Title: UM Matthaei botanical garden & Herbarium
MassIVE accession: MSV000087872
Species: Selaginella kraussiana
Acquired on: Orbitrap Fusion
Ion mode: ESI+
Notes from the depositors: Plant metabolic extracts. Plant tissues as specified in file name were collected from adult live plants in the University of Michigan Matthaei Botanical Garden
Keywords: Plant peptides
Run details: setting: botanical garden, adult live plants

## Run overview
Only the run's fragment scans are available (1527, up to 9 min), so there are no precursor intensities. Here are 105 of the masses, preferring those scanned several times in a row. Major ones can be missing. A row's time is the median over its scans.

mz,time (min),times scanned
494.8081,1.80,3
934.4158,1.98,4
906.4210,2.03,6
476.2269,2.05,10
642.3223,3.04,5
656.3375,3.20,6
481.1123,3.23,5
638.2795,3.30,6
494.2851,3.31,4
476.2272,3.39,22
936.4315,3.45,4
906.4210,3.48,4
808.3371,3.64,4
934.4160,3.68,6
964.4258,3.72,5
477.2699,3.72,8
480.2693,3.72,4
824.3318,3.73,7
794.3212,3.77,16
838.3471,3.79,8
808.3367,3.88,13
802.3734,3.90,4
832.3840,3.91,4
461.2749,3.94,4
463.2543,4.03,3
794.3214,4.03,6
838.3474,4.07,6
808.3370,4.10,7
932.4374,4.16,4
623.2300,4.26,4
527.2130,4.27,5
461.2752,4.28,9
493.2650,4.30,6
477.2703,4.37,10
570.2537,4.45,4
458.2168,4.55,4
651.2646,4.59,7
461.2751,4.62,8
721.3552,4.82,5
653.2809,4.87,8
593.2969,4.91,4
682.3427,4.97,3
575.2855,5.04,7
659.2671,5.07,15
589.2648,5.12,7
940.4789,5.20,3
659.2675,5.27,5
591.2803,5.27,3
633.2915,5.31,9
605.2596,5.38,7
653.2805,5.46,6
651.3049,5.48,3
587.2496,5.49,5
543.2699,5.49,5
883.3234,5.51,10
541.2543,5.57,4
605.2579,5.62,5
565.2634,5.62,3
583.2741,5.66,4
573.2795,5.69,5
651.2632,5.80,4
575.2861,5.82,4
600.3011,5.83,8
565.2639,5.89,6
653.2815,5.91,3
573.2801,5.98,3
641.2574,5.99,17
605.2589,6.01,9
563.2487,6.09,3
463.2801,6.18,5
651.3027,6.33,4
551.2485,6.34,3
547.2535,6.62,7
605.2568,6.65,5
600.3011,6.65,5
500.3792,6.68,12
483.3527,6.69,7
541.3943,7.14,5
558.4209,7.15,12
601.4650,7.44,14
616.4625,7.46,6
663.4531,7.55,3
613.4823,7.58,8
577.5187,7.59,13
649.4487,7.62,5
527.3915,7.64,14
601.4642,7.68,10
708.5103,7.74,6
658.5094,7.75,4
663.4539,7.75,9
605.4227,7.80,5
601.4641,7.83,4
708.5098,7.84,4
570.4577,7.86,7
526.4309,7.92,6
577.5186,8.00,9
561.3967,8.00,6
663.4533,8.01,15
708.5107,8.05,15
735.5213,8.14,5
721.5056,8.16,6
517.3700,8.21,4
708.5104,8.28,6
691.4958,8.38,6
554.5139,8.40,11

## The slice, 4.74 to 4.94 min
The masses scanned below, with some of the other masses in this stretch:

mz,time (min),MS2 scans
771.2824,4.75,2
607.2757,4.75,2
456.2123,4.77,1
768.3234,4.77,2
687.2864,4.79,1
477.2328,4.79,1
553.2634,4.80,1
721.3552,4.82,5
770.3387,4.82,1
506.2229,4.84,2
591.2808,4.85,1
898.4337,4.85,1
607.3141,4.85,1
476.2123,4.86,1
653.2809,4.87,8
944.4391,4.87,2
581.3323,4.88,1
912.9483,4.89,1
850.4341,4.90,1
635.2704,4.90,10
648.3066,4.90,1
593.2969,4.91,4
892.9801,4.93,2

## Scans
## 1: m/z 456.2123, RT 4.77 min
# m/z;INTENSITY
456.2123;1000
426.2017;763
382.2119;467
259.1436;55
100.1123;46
Tentative composition C24H30N3O6+. A better scan would help confirm this.
Peaks: 100.1123: C6H14N+; 259.1436: C15H19N2O2+; 382.2119: C22H28N3O3+; 426.2017: C23H28N3O5+; 456.2123: C24H30N3O6+ precursor

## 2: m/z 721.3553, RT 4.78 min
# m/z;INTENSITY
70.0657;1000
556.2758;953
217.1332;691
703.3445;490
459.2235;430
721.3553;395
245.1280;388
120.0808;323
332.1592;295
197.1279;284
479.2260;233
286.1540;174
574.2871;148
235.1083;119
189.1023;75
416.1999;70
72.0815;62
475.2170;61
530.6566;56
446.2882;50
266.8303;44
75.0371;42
Tentative composition C37H49N6O9+.
Peaks: 70.0657: C4H8N+; 72.0815: C4H10N+; 120.0808: C8H10N+; 189.1023: C11H13N2O+; 197.1279: C10H17N2O2+; 217.1332: C13H17N2O+; 235.1083: C12H15N2O3+; 245.1280: C14H17N2O2+; 459.2235: C23H31N4O6+; 556.2758: C28H38N5O7+; 574.2871: C28H40N5O8+; 703.3445: C37H47N6O8+; 721.3553: C37H49N6O9+ precursor

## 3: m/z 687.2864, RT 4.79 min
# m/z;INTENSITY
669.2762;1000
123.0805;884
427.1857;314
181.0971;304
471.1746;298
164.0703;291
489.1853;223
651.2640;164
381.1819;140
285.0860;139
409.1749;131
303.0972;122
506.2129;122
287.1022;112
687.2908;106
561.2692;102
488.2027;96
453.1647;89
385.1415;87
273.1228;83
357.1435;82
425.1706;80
Ion C32H47O16+, likely [M+H]+ of C32H46O16; structure open. Class: Prenol lipids. A better scan would help confirm this.
Peaks: 123.0805: C8H11O+; 506.2129: C26H34O10+•; 561.2692: C30H41O10+; 651.2640: C32H43O14+; 669.2762: C32H45O15+; 687.2908: C32H47O16+ precursor

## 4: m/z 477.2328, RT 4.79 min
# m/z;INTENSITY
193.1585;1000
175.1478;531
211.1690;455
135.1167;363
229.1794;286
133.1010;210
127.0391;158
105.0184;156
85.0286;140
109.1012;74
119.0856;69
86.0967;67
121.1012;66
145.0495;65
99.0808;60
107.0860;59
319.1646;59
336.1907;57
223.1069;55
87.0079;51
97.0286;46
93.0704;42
Ion C22H37O11+, likely [M+H]+ of C22H36O11; structure open.
Peaks: 85.0286: C4H5O2+; 87.0079: C3H3O3+; 93.0704: C7H9+; 97.0286: C5H5O2+; 99.0808: C6H11O+; 105.0184: C3H5O4+; 107.0860: C8H11+; 109.1012: C8H13+; 119.0856: C9H11+; 121.1012: C9H13+; 127.0391: C6H7O3+; 133.1010: C10H13+; 135.1167: C10H15+; 145.0495: C6H9O4+; 175.1478: C13H19+; 193.1585: C13H21O+; 211.1690: C13H23O2+; 229.1794: C13H25O3+

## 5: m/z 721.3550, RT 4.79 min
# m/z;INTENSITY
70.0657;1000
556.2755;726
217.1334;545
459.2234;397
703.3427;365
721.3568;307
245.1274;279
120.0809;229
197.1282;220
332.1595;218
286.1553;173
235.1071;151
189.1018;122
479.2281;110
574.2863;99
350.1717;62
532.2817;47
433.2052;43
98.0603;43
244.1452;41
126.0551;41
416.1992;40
Tentative composition C37H49N6O9+.
Peaks: 70.0657: C4H8N+; 98.0603: C5H8NO+; 120.0809: C8H10N+; 126.0551: C6H8NO2+; 189.1018: C11H13N2O+; 197.1282: C10H17N2O2+; 217.1334: C13H17N2O+; 235.1071: C12H15N2O3+; 244.1452: C14H18N3O+; 286.1553: C16H20N3O2+; 350.1717: C17H24N3O5+; 433.2052: C16H29N6O8+; 459.2234: C23H31N4O6+; 532.2817: C31H38N3O5+; 556.2755: C28H38N5O7+; 574.2863: C28H40N5O8+; 703.3427: C37H47N6O8+; 721.3568: C37H49N6O9+ precursor

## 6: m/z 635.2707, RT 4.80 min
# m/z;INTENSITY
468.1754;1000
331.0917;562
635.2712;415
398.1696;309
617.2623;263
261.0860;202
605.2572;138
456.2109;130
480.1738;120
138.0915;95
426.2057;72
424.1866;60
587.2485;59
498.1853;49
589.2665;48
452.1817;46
Ion C33H39N4O9+, likely [M+H]+ of C33H38N4O9; structure open. A better scan would help confirm this.
Peaks: 138.0915: C8H12NO+; 261.0860: C13H13N2O4+; 331.0917: C16H15N2O6+; 424.1866: C23H26N3O5+; 426.2057: C28H28NO3+; 452.1817: C24H26N3O6+; 456.2109: C21H32N2O9+•; 468.1754: C24H26N3O7+; 498.1853: C25H28N3O8+; 587.2485: C32H35N4O7+; 589.2665: C32H37N4O7+; 617.2623: C33H37N4O8+; 635.2712: C33H39N4O9+ precursor

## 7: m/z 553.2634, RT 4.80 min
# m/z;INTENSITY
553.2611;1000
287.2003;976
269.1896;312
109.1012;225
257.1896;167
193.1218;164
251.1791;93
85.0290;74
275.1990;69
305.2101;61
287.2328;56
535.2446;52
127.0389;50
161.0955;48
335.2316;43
Fragments with one fitting formula: 109.1012 C8H13+, 85.0290 C4H5O2+.

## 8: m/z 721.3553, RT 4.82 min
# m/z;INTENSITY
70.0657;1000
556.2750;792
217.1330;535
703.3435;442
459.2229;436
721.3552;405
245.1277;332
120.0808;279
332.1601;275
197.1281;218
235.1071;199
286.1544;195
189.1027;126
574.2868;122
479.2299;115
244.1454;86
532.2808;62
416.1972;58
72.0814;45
Tentative composition C37H49N6O9+.
Peaks: 70.0657: C4H8N+; 72.0814: C4H10N+; 120.0808: C8H10N+; 189.1027: C11H13N2O+; 197.1281: C10H17N2O2+; 217.1330: C13H17N2O+; 235.1071: C12H15N2O3+; 244.1454: C14H18N3O+; 286.1544: C16H20N3O2+; 332.1601: C17H22N3O4+; 416.1972: C25H26N3O3+; 459.2229: C23H31N4O6+; 532.2808: C31H38N3O5+; 556.2750: C28H38N5O7+; 574.2868: C28H40N5O8+; 703.3435: C37H47N6O8+; 721.3552: C37H49N6O9+ precursor

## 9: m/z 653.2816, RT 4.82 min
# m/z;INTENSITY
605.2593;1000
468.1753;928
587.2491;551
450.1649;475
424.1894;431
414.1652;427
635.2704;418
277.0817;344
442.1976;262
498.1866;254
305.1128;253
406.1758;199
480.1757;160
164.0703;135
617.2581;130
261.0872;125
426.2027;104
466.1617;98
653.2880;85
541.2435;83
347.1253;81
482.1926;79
Tentative composition C33H41N4O10+. This ion alone may not settle the call.
Peaks: 164.0703: C9H10NO2+; 261.0872: C13H13N2O4+; 277.0817: C13H13N2O5+; 305.1128: C15H17N2O5+; 347.1253: C17H19N2O6+; 406.1758: C23H24N3O4+; 414.1652: C21H24N3O6+; 426.2027: C23H28N3O5+; 442.1976: C23H28N3O6+; 450.1649: C24H24N3O6+; 466.1617: C24H24N3O7+; 468.1753: C24H26N3O7+; 480.1757: C25H26N3O7+; 482.1926: C25H28N3O7+; 498.1866: C25H28N3O8+; 587.2491: C32H35N4O7+; 605.2593: C32H37N4O8+; 617.2581: C33H37N4O8+; 635.2704: C33H39N4O9+; 653.2880: C33H41N4O10+ precursor

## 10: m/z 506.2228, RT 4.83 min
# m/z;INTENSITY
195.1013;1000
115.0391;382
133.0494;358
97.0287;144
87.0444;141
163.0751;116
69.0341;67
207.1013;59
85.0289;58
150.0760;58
Ion C22H36NO12+, likely [M+NH4]+ of C22H32O12; structure open. Class: Organooxygen compounds.
Possible structures for C22H32O12 [M+NH4]+ (probability): 0.19 C=CCc1cc(OC)c(OC2OC(COC3OCC(O)(CO)C3O)C(O)C(O)C2O)c(OC)c1 (in silico); 0.81 not listed
Peaks: 69.0341: C4H5O+; 85.0289: C4H5O2+; 87.0444: C4H7O2+; 97.0287: C5H5O2+; 115.0391: C5H7O3+; 133.0494: C5H9O4+; 150.0760: C5H12NO4+; 163.0751: C10H11O2+; 195.1013: C11H15O3+; 207.1013: C12H15O3+

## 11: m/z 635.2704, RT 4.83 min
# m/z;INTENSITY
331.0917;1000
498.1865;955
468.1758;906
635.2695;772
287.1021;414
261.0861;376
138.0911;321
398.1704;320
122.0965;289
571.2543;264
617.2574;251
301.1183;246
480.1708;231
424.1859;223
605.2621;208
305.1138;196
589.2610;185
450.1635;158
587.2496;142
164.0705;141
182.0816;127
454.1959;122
Ion C33H39N4O9+, likely [M+H]+ of C33H38N4O9; structure open. A better scan would help confirm this.
Peaks: 122.0965: C8H12N+; 138.0911: C8H12NO+; 164.0705: C9H10NO2+; 182.0816: C9H12NO3+; 261.0861: C13H13N2O4+; 287.1021: C15H15N2O4+; 301.1183: C16H17N2O4+; 305.1138: C15H17N2O5+; 331.0917: C16H15N2O6+; 398.1704: C21H24N3O5+; 424.1859: C23H26N3O5+; 450.1635: C21H26N2O9+•; 454.1959: C24H28N3O6+; 468.1758: C24H26N3O7+; 498.1865: C25H28N3O8+; 571.2543: C32H35N4O6+; 587.2496: C32H35N4O7+; 605.2621: C32H37N4O8+; 635.2695: C33H39N4O9+ precursor

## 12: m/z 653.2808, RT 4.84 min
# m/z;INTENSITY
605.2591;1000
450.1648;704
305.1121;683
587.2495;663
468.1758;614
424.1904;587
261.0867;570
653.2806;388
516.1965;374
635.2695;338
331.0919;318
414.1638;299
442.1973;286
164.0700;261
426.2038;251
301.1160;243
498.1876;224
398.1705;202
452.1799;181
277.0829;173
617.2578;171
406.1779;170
Tentative composition C33H41N4O10+. This ion alone may not settle the call.
Peaks: 164.0700: C9H10NO2+; 261.0867: C13H13N2O4+; 277.0829: C13H13N2O5+; 305.1121: C15H17N2O5+; 331.0919: C16H15N2O6+; 398.1705: C21H24N3O5+; 424.1904: C28H26NO3+; 426.2038: C23H28N3O5+; 442.1973: C23H28N3O6+; 450.1648: C24H24N3O6+; 468.1758: C24H26N3O7+; 498.1876: C25H28N3O8+; 516.1965: C25H30N3O9+; 587.2495: C32H35N4O7+; 605.2591: C32H37N4O8+; 635.2695: C33H39N4O9+; 653.2806: C33H41N4O10+ precursor

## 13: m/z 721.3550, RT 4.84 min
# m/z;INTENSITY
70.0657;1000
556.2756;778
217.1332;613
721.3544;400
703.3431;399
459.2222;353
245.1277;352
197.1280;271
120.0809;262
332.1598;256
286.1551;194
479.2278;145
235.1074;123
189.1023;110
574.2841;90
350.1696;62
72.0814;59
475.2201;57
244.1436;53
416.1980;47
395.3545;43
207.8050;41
Tentative composition C37H49N6O9+.
Peaks: 70.0657: C4H8N+; 72.0814: C4H10N+; 120.0809: C8H10N+; 189.1023: C11H13N2O+; 197.1280: C10H17N2O2+; 217.1332: C13H17N2O+; 235.1074: C12H15N2O3+; 286.1551: C16H20N3O2+; 332.1598: C17H22N3O4+; 416.1980: C25H26N3O3+; 475.2201: C23H31N4O7+; 556.2756: C28H38N5O7+; 574.2841: C35H36N5O3+; 703.3431: C37H47N6O8+; 721.3544: C37H49N6O9+ precursor

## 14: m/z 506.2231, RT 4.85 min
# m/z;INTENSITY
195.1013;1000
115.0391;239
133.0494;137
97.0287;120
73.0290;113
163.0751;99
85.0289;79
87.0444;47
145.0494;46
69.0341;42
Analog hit: Gaultherin | COC(=O)c1ccccc1OC1OC(COC2OCC(O)C(O)C2O)C(O)C(O)C1O | [M+NH4]+ | delta +42.0470 | +C3H6. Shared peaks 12, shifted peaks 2. That gives C22H32O12 ([M+NH4]+). The formula is firmer than the structure.
Peaks: 69.0341: C4H5O+; 73.0290: C3H5O2+; 85.0289: C4H5O2+; 87.0444: C4H7O2+; 97.0287: C5H5O2+; 115.0391: C5H7O3+; 133.0494: C5H9O4+; 145.0494: C6H9O4+; 163.0751: C10H11O2+; 195.1013: C11H15O3+

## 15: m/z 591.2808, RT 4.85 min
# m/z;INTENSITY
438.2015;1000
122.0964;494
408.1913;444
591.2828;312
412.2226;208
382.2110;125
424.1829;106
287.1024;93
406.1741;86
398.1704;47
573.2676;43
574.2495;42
Tentative composition C31H43O11+. A better scan would help confirm this.

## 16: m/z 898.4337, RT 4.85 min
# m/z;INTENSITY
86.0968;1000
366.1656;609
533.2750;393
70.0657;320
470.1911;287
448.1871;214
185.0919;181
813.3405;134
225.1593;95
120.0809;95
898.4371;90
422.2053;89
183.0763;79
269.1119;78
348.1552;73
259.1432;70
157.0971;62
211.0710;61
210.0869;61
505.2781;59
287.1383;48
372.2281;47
Fragments with one fitting formula: 120.0809 C8H10N+, 86.0968 C5H12N+, 70.0657 C4H8N+. Possible markers: 86.0968 (leucine or isoleucine immonium), 70.0657 (proline immonium).

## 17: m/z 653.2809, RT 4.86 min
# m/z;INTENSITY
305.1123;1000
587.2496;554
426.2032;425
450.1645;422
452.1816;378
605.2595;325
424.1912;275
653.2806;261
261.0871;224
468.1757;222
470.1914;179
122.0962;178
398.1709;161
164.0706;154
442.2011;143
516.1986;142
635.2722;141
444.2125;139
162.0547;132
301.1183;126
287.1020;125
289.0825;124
Tentative composition C33H41N4O10+. This ion alone may not settle the call.
Peaks: 122.0962: C8H12N+; 162.0547: C9H8NO2+; 164.0706: C9H10NO2+; 261.0871: C13H13N2O4+; 287.1020: C15H15N2O4+; 289.0825: C14H13N2O5+; 301.1183: C16H17N2O4+; 305.1123: C15H17N2O5+; 398.1709: C21H24N3O5+; 426.2032: C23H28N3O5+; 442.2011: C28H28NO4+; 444.2125: C23H30N3O6+; 452.1816: C24H26N3O6+; 468.1757: C24H26N3O7+; 470.1914: C24H28N3O7+; 516.1986: C25H30N3O9+; 587.2496: C32H35N4O7+; 605.2595: C32H37N4O8+; 635.2722: C33H39N4O9+; 653.2806: C33H41N4O10+ precursor

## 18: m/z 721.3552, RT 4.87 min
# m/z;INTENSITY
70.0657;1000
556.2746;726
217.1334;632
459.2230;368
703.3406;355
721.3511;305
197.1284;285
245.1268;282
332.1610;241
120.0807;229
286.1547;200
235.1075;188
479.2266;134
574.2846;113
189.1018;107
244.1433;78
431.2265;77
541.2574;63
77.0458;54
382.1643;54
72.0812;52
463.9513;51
Tentative composition C37H49N6O9+.
Peaks: 70.0657: C4H8N+; 72.0812: C4H10N+; 120.0807: C8H10N+; 189.1018: C11H13N2O+; 197.1284: C10H17N2O2+; 217.1334: C13H17N2O+; 235.1075: C12H15N2O3+; 286.1547: C16H20N3O2+; 332.1610: C17H22N3O4+; 382.1643: C22H24NO5+; 459.2230: C23H31N4O6+; 556.2746: C28H38N5O7+; 574.2846: C35H36N5O3+; 721.3511: C37H49N6O9+ precursor

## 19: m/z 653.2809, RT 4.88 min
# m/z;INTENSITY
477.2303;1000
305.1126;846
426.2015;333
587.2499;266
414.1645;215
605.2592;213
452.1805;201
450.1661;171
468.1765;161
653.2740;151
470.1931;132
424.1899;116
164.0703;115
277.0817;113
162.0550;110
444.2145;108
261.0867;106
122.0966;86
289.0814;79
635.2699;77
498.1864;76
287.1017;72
Tentative composition C33H41N4O10+. This ion alone may not settle the call.
Peaks: 122.0966: C8H12N+; 162.0550: C9H8NO2+; 164.0703: C9H10NO2+; 261.0867: C13H13N2O4+; 277.0817: C13H13N2O5+; 287.1017: C15H15N2O4+; 289.0814: C14H13N2O5+; 305.1126: C15H17N2O5+; 426.2015: C23H28N3O5+; 444.2145: C23H30N3O6+; 450.1661: C24H24N3O6+; 452.1805: C24H26N3O6+; 468.1765: C24H26N3O7+; 470.1931: C24H28N3O7+; 498.1864: C25H28N3O8+; 587.2499: C32H35N4O7+; 605.2592: C32H37N4O8+; 635.2699: C33H39N4O9+

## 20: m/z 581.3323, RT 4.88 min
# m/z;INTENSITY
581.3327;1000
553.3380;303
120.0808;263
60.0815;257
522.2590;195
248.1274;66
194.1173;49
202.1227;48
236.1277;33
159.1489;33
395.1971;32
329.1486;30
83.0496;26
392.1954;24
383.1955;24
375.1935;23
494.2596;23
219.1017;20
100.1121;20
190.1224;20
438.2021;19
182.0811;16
Precursor loses CO to 553.3380, C3H9N to 522.2590. Fragments with one fitting formula: 120.0808 C8H10N+, 100.1121 C6H14N+, 83.0496 C5H7O+, 60.0815 C3H10N+. Possible markers: 120.0808 (phenylalanine immonium).

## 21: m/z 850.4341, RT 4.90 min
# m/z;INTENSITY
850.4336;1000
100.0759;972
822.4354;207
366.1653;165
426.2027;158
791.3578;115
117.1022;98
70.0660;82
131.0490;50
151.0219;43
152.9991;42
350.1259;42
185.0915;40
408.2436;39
Fragments with one fitting formula: 117.1022 C5H13N2O+, 100.0759 C5H10NO+, 70.0660 C4H8N+.

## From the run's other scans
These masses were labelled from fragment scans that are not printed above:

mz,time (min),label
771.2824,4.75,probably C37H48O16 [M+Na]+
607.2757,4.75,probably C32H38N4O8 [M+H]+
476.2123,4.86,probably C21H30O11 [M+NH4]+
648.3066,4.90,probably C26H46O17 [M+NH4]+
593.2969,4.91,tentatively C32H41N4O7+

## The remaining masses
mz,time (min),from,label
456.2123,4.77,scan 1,tentatively C24H30N3O6+
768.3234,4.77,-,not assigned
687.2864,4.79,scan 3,probably C32H46O16 [M+H]+
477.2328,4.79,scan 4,probably C22H36O11 [M+H]+
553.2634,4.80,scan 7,not assigned
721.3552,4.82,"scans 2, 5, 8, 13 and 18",tentatively C37H49N6O9+
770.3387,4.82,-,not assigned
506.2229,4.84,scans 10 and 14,probably C22H32O12 [M+NH4]+
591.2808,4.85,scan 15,tentatively C31H43O11+
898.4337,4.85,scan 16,not assigned
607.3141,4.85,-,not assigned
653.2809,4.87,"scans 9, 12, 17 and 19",tentatively C33H41N4O10+
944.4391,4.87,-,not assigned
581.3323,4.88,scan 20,not assigned
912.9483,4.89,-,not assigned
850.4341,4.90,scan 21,not assigned
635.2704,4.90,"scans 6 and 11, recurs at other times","probably C33H38N4O9 [M+H]+ (perhaps background, or a peak's tail)"
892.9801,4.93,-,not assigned